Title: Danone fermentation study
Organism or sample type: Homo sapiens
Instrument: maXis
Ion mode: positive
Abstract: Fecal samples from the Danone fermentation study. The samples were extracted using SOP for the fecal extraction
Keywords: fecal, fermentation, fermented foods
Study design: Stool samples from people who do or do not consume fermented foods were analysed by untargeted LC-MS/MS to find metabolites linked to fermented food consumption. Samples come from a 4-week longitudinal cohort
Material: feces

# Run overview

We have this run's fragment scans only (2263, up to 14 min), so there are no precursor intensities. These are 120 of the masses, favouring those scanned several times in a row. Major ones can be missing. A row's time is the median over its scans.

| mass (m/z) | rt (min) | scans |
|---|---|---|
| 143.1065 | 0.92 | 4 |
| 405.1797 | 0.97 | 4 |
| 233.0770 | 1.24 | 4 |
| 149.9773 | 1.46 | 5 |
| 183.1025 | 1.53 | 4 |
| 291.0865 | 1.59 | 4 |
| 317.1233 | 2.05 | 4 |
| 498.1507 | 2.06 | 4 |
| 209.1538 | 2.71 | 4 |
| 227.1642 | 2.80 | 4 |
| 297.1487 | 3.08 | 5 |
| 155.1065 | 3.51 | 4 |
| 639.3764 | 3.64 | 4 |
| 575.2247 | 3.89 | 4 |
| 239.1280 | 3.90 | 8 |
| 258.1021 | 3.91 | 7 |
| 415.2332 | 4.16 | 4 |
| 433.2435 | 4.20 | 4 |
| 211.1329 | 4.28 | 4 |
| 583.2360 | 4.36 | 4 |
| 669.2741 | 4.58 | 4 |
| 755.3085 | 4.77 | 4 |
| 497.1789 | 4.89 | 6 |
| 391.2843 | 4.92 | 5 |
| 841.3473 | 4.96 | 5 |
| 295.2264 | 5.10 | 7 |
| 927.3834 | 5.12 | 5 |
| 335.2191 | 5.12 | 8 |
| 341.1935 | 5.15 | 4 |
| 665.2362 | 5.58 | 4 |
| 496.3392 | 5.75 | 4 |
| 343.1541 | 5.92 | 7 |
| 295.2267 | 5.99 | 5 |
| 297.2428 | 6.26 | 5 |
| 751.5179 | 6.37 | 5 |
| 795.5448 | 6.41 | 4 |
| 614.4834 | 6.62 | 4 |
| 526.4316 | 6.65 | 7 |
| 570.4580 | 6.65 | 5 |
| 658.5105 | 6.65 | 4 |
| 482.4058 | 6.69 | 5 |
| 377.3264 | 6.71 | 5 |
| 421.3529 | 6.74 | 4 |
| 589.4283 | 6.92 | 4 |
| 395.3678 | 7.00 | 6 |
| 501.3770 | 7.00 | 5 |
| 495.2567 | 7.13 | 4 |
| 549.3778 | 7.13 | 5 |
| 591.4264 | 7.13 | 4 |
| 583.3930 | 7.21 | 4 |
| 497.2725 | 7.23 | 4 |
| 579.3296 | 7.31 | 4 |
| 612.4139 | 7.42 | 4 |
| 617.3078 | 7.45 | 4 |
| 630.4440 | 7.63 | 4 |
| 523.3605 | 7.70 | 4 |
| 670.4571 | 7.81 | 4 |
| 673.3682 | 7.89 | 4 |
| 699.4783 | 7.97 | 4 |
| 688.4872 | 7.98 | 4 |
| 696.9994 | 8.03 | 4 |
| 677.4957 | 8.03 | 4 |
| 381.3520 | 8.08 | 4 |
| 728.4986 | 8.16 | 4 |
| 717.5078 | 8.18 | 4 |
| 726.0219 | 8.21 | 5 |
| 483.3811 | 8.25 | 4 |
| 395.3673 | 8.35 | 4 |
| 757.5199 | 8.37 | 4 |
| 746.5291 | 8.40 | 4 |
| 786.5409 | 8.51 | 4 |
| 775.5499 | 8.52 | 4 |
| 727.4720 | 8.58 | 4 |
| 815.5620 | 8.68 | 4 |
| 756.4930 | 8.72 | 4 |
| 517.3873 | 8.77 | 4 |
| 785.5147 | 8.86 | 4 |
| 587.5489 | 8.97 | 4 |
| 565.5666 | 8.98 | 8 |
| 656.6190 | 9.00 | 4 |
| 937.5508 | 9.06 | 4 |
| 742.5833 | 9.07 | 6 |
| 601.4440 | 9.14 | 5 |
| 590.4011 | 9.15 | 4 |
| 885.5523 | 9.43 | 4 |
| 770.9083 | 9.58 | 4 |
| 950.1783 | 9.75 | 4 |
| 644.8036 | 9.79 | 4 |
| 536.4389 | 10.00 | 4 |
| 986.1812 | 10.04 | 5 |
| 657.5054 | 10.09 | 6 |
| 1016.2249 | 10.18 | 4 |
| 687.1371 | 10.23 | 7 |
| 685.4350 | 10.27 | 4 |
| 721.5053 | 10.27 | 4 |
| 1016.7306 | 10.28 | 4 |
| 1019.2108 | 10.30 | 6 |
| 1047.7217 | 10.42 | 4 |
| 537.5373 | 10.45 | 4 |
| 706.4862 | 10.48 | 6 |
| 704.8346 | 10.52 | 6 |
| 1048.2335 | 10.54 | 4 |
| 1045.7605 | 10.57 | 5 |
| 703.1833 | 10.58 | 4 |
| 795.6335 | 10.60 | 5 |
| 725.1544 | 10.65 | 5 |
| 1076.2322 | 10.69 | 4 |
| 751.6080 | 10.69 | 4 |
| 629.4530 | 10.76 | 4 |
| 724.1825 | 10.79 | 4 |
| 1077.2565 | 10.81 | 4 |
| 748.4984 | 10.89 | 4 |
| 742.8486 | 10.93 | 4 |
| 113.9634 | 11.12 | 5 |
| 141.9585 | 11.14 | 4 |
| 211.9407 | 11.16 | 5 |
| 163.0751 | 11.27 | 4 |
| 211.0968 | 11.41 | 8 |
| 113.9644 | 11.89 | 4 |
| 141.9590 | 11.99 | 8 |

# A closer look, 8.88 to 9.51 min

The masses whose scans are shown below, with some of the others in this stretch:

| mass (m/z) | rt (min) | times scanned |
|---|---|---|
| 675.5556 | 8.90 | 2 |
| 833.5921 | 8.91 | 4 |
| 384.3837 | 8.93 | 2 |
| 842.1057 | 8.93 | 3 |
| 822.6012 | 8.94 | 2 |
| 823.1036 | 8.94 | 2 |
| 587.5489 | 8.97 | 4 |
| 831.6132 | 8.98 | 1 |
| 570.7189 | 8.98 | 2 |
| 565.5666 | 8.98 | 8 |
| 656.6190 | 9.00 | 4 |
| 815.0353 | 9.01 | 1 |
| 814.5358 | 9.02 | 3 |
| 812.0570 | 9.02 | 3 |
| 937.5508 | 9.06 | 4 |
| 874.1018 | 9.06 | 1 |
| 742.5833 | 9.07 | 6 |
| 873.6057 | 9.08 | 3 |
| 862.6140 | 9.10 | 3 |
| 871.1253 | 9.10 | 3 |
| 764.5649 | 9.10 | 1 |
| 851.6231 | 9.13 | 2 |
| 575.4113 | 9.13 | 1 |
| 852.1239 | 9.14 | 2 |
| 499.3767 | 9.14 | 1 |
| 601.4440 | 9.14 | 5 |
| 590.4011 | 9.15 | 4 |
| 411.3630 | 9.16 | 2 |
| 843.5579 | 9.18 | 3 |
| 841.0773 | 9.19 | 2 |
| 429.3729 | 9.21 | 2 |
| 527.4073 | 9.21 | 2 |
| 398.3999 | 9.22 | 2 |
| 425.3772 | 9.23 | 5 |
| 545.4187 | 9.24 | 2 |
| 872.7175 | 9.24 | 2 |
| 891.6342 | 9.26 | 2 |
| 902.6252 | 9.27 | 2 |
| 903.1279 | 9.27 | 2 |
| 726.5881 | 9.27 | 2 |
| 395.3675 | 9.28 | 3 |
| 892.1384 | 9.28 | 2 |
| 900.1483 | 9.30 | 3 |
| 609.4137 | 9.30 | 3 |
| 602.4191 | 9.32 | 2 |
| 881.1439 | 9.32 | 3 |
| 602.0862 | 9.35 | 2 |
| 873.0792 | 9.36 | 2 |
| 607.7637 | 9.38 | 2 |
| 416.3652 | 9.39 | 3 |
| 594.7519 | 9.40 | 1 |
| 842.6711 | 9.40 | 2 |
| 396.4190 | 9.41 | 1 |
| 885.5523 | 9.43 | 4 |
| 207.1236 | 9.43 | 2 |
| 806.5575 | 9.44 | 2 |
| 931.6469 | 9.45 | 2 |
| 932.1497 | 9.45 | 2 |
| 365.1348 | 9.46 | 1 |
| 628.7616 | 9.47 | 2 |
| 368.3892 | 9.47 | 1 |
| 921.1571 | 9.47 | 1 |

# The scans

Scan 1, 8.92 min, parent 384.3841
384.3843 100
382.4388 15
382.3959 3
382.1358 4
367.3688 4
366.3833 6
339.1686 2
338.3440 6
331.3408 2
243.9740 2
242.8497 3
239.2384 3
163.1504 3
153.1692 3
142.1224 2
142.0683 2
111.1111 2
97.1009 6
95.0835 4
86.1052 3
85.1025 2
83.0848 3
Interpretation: Tentative composition C24H50NO2+.

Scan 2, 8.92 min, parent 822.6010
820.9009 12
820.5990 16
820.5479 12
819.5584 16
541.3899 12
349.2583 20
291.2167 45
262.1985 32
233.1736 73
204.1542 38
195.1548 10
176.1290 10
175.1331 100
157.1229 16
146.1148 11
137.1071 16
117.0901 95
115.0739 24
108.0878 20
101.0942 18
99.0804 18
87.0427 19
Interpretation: Low-mass fragments fit 157.1229 C9H17O2+, 137.1071 C8H13N2+, 99.0804 C6H11O+. No confident formula. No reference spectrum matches.

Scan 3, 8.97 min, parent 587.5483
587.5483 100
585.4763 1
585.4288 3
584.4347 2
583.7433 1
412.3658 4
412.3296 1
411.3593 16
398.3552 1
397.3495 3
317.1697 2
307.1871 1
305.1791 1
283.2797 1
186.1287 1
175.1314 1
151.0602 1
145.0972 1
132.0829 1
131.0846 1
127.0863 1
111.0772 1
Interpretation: Tentative composition C36H72N2NaO2+. Another ion of the same compound would help confirm this.

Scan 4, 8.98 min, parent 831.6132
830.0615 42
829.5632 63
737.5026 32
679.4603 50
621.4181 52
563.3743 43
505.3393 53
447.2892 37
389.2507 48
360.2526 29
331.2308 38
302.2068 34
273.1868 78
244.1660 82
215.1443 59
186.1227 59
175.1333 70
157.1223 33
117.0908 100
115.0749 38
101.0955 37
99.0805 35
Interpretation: Low-mass fragments fit 157.1223 C9H17O2+, 99.0805 C6H11O+. No confident formula. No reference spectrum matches.

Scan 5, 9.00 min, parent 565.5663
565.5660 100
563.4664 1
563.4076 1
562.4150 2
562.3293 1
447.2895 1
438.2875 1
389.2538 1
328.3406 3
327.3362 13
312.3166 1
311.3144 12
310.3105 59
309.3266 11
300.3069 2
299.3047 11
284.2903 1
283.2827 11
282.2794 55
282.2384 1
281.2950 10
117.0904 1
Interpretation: [M+H]+ of C36H72N2O2; probably N-[2-(hexadecanoylamino)ethyl]octadecanamide, CCCCCCCCCCCCCCCCCC(=O)NCCNC(=O)CCCCCCCCCCCCCCC or a near isomer.
Peaks: 281.2950 C18H37N2+ | 282.2794 C18H36NO+ | 299.3047 C18H39N2O+ | 309.3266 C20H41N2+ | 310.3105 C20H40NO+ | 327.3362 C20H43N2O+ | 565.5660 precursor

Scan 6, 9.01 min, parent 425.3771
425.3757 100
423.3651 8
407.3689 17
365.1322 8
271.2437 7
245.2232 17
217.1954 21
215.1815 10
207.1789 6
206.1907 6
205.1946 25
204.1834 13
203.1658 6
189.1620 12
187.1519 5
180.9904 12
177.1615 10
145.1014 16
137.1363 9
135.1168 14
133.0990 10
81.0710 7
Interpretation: Ion formula C30H49O+; adduct and structure open.

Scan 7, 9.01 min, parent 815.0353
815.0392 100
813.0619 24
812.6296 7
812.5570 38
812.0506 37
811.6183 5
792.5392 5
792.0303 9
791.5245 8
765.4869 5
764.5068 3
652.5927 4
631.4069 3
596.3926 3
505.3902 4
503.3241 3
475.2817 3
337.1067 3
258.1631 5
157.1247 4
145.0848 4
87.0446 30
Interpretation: Low-mass fragments fit 87.0446 C4H7O2+. No confident formula. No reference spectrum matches.

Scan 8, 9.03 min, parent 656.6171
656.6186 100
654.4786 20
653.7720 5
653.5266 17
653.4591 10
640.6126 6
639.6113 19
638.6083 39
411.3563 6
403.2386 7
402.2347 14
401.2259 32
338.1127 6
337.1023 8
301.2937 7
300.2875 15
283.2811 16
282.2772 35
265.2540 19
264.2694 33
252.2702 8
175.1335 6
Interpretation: Ion C40H82NO5+, likely [M+H]+ of C40H81NO5; structure open.

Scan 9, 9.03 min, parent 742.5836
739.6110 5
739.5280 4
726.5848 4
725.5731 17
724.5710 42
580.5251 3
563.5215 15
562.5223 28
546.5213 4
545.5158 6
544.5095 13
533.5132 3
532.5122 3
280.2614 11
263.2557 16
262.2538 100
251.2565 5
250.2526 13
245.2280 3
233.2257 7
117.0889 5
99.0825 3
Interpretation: Ion C42H80NO9+, likely [M+H]+ of C42H79NO9; structure open. Likely class: Sphingolipids.
Peaks: 233.2257 C17H29+ | 250.2526 C17H32N+ | 262.2538 C18H32N+ | 544.5095 C36H66NO2+ | 546.5213 C36H68NO2+ | 724.5710 C42H78NO8+ (H2O lost)

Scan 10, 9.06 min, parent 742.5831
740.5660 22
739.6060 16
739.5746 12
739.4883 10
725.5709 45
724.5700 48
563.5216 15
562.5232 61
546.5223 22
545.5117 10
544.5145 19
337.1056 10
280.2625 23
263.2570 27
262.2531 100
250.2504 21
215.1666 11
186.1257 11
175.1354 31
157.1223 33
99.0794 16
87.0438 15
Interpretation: Ion C42H80NO9+, likely [M+H]+ of C42H79NO9; structure open.
Peaks: 87.0438 C4H7O2+ | 99.0794 C6H11O+ | 157.1223 C9H17O2+ | 175.1354 C12H17N+• | 215.1666 C15H21N+• | 262.2531 C18H32N+ | 280.2625 C18H34NO+ | 545.5117 C33H69O5+ | 546.5223 C36H68NO2+ | 724.5700 C42H78NO8+ (H2O lost)

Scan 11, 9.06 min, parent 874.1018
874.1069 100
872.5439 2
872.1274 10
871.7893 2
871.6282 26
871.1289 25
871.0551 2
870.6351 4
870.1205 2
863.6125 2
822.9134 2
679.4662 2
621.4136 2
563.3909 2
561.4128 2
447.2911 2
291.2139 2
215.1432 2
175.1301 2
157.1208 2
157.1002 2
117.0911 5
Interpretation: Low-mass fragments fit 157.1002 C12H13+, 117.0911 C6H13O2+. No confident formula. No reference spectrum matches.

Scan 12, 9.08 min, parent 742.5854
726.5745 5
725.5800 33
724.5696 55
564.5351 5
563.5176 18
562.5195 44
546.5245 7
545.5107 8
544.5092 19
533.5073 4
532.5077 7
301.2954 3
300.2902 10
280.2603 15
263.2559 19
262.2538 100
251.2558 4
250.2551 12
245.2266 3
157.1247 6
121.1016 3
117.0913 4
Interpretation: Ion C42H80NO9+, likely [M+H]+ of C42H79NO9; structure open. Likely class: Sphingolipids.
Peaks: 262.2538 C18H32N+ | 300.2902 C18H38NO2+ | 532.5077 C35H66NO2+ | 544.5092 C36H66NO2+ | 546.5245 C36H68NO2+ | 562.5195 C36H68NO3+ | 563.5176 C40H67O+ | 564.5351 C36H70NO3+ | 724.5696 C42H78NO8+ (H2O lost) | 725.5800 C42H79NO8+•

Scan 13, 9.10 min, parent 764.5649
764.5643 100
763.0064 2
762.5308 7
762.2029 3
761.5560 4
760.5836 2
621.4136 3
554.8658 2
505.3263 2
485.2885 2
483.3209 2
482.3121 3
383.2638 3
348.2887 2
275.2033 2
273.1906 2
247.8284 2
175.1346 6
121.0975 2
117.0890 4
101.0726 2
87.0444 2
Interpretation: Elutes with scan 9, and the two masses fit one molecule, C42H79NO9, as [M+H]+ there and [M+Na]+ here. That would make the ion C42H79NNaO9+.

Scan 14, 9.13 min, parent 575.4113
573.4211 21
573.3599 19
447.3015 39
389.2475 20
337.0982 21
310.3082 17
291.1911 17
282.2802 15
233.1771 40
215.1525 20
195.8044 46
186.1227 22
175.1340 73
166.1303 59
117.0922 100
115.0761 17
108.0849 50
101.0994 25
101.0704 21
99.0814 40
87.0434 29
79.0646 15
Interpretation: Low-mass fragments fit 115.0761 C6H11O2+, 101.0704 C4H9N2O+, 87.0434 C4H7O2+. No confident formula. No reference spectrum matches.

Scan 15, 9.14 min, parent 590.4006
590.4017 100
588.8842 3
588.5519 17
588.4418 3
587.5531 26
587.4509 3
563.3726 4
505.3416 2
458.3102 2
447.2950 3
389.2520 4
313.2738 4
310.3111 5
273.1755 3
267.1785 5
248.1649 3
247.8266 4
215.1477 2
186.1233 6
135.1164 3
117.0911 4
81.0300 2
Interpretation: Low-mass fragments fit 135.1164 C10H15+, 117.0911 C6H13O2+. No confident formula. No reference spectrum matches.

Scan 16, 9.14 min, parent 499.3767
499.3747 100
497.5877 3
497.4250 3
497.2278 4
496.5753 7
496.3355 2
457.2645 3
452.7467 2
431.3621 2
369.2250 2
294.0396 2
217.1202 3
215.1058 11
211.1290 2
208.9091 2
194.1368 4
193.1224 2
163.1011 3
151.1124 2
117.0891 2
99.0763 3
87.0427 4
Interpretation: Tentative composition C30H52NaO4+. This scan alone may not settle the call.

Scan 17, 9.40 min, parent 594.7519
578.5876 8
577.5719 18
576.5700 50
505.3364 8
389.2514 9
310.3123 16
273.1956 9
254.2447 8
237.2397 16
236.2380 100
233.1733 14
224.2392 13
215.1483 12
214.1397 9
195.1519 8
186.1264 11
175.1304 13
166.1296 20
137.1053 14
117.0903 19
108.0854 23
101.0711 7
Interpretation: Low-mass fragments fit 101.0711 C4H9N2O+. No confident formula. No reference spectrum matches.

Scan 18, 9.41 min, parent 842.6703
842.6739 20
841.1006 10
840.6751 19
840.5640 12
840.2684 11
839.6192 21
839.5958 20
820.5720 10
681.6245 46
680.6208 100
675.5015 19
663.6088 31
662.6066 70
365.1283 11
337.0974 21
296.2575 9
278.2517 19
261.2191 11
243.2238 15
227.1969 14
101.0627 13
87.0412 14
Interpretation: Likely the lipid HexCer 42:2;O4 (C48H91NO10, [M+H]+).
Peaks: 296.2575 C18H34NO2+ | 662.6066 C42H80NO4+ | 675.5015 C37H71O10+ | 680.6208 C42H82NO5+ | 842.6739 precursor

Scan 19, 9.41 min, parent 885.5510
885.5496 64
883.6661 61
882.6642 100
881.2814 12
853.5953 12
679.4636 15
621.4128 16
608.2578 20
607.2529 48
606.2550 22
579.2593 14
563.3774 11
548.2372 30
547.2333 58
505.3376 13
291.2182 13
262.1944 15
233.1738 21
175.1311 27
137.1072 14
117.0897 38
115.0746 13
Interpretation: Ion C55H73N4O6+, likely [M+H]+ of C55H72N4O6; structure open. Likely class: Tetrapyrroles and derivatives. This scan alone may not settle the call.
Peaks: 115.0746 C6H11O2+ | 137.1072 C8H13N2+ | 233.1738 C12H25O4+ | 291.2182 C16H27N4O+ | 505.3376 C27H45N4O5+ | 547.2333 C33H31N4O4+ | 563.3774 C30H51N4O6+ | 579.2593 C34H35N4O5+ | 607.2529 C35H35N4O6+ | 885.5496 precursor
Chance of each structure for C55H72N4O6 [M+H]+: Pheophytin-b, C=Cc1c(C)c2cc3nc(c4c5[nH]c(cc6nc(cc1[nH]2)C(C=O)=C6CC)c(C)c5C(=O)C4C(=O)OC)C(CCC(=O)OCC=C(C)CCCC(C)CCCC(C)CCCC(C)C)C3C, p=17% | C=CC1=C(C)c2cc3[nH]c(c4c5nc(cc6[nH]c(cc1n2)c(C=O)c6CC)C(C)=C5C(=O)C4C(=O)OC)C(CCC(=O)OCC=C(C)CCCC(C)CCCC(C)CCCC(C)C)C3C, p=9% | CCC1=C(C)c2cc3[nH]c(cc4nc(c5c6[nH]c(cc1n2)c(C)c6C(O)=C5C(=O)OC)C(CCC(=O)OCC=C(C)CCCC(C)CCCC(C)CCCC(C)C)=C4C)c(C)c3C(C)=O, p=3% | none of these, p=71%

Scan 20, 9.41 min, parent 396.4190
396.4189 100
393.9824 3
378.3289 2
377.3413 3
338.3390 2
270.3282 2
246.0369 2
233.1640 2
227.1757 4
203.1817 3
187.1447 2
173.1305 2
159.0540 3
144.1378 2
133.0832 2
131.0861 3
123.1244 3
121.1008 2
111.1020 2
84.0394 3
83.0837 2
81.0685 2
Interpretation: Tentative composition C26H54NO+. This scan alone may not settle the call.

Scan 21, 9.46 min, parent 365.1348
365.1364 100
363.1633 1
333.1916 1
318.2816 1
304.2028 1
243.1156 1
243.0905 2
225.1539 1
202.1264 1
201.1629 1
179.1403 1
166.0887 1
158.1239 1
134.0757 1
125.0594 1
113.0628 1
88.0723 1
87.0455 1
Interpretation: Tentative composition C20H22NaO5+. This scan alone may not settle the call.

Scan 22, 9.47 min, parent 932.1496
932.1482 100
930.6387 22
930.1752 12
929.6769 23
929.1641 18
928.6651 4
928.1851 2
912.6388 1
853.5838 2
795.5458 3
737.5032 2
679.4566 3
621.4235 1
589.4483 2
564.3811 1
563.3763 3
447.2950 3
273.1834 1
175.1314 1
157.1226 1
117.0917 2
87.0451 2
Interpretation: Low-mass fragments fit 157.1226 C9H17O2+, 117.0917 C6H13O2+. No confident formula. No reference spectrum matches.

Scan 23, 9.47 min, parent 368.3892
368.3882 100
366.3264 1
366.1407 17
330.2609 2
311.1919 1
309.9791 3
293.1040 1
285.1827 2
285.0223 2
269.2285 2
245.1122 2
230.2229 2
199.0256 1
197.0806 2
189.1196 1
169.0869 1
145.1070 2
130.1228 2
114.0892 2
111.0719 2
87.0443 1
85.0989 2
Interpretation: Low-mass fragments fit 130.1228 C7H16NO+, 87.0443 C4H7O2+. No confident formula. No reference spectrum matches.

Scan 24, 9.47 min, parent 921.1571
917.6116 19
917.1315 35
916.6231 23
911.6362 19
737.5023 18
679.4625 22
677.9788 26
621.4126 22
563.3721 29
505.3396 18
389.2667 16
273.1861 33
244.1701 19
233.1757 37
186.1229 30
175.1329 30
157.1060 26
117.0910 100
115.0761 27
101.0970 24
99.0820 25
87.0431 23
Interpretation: Low-mass fragments fit 117.0910 C6H13O2+, 115.0761 C6H11O2+, 87.0431 C4H7O2+. No confident formula. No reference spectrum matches.

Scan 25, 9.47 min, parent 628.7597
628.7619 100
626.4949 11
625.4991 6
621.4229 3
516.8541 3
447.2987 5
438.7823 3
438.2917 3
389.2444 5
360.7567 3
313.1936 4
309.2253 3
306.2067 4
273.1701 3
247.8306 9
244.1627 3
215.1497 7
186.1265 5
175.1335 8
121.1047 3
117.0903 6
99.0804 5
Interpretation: Reads as inorganic or metal-containing ion. This scan alone may not settle the call.

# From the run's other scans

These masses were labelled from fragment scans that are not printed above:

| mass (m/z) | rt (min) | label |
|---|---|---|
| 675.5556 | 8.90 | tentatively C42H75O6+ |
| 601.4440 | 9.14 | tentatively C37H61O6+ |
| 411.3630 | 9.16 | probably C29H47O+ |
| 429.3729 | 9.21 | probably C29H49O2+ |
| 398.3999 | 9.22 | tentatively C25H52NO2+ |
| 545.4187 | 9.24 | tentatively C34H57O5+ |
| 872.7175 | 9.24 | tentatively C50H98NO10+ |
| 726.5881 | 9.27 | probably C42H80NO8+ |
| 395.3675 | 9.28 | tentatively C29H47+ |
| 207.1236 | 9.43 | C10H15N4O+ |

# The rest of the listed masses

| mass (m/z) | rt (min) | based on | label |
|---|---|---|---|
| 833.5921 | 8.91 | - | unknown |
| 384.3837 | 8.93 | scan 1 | tentatively C24H50NO2+ |
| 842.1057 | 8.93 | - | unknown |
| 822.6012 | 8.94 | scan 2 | unknown |
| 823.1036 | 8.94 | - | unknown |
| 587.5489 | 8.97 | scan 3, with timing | probably [M+Na]+ of the molecule that gives 565.5666 (likely N-[2-(hexadecanoylamino)ethyl]octadecanamide or an isomer), usually a lab contaminant |
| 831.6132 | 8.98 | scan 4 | unknown |
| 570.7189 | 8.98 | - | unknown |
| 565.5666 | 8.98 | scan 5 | likely N-[2-(hexadecanoylamino)ethyl]octadecanamide or an isomer, C36H72N2O2 [M+H]+, usually a lab contaminant |
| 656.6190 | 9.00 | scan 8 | probably C40H81NO5 [M+H]+ |
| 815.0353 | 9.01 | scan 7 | unknown |
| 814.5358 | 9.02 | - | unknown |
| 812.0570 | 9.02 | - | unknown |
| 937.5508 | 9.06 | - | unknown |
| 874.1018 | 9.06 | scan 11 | unknown |
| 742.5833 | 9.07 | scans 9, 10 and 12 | probably C42H79NO9 [M+H]+ |
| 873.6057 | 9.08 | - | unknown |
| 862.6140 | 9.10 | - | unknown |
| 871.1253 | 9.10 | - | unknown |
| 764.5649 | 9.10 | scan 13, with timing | probably [M+Na]+ of the molecule that gives 742.5833 (C42H79NO9) |
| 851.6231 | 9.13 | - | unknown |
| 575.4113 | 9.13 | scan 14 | unknown |
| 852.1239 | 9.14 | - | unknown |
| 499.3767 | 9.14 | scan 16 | tentatively C30H52NaO4+ |
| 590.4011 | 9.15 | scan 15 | unknown |
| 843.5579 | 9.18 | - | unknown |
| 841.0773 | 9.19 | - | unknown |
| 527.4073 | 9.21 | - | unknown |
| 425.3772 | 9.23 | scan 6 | probably C30H49O+ |
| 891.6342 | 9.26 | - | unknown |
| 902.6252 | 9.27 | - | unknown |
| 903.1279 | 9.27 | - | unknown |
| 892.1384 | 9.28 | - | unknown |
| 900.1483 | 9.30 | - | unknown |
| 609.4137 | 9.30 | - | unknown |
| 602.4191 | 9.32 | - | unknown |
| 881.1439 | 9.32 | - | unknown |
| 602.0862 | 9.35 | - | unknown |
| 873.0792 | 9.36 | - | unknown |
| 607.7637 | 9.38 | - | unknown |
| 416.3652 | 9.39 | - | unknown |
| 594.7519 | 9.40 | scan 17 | unknown |
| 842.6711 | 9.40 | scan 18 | likely HexCer 42:2;O4, C48H91NO10 [M+H]+ |
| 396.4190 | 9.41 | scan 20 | tentatively C26H54NO+ |
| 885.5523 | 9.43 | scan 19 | probably C55H72N4O6 [M+H]+ |
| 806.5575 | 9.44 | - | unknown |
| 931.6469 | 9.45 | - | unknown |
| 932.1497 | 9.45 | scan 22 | unknown |
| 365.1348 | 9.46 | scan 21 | tentatively C20H22NaO5+ |
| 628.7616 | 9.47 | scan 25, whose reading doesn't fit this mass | unknown |
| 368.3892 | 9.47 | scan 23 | unknown |
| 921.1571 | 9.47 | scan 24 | unknown |

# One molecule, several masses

- At 8.98 min, 2 masses probably come from one molecule, likely N-[2-(hexadecanoylamino)ethyl]octadecanamide or an isomer (C36H72N2O2), usually a lab contaminant: 565.5666 [M+H]+ and 587.5489 [M+Na]+.
- At 9.07 min, 2 masses probably come from one molecule, C42H79NO9: 742.5833 [M+H]+ and 764.5649 [M+Na]+.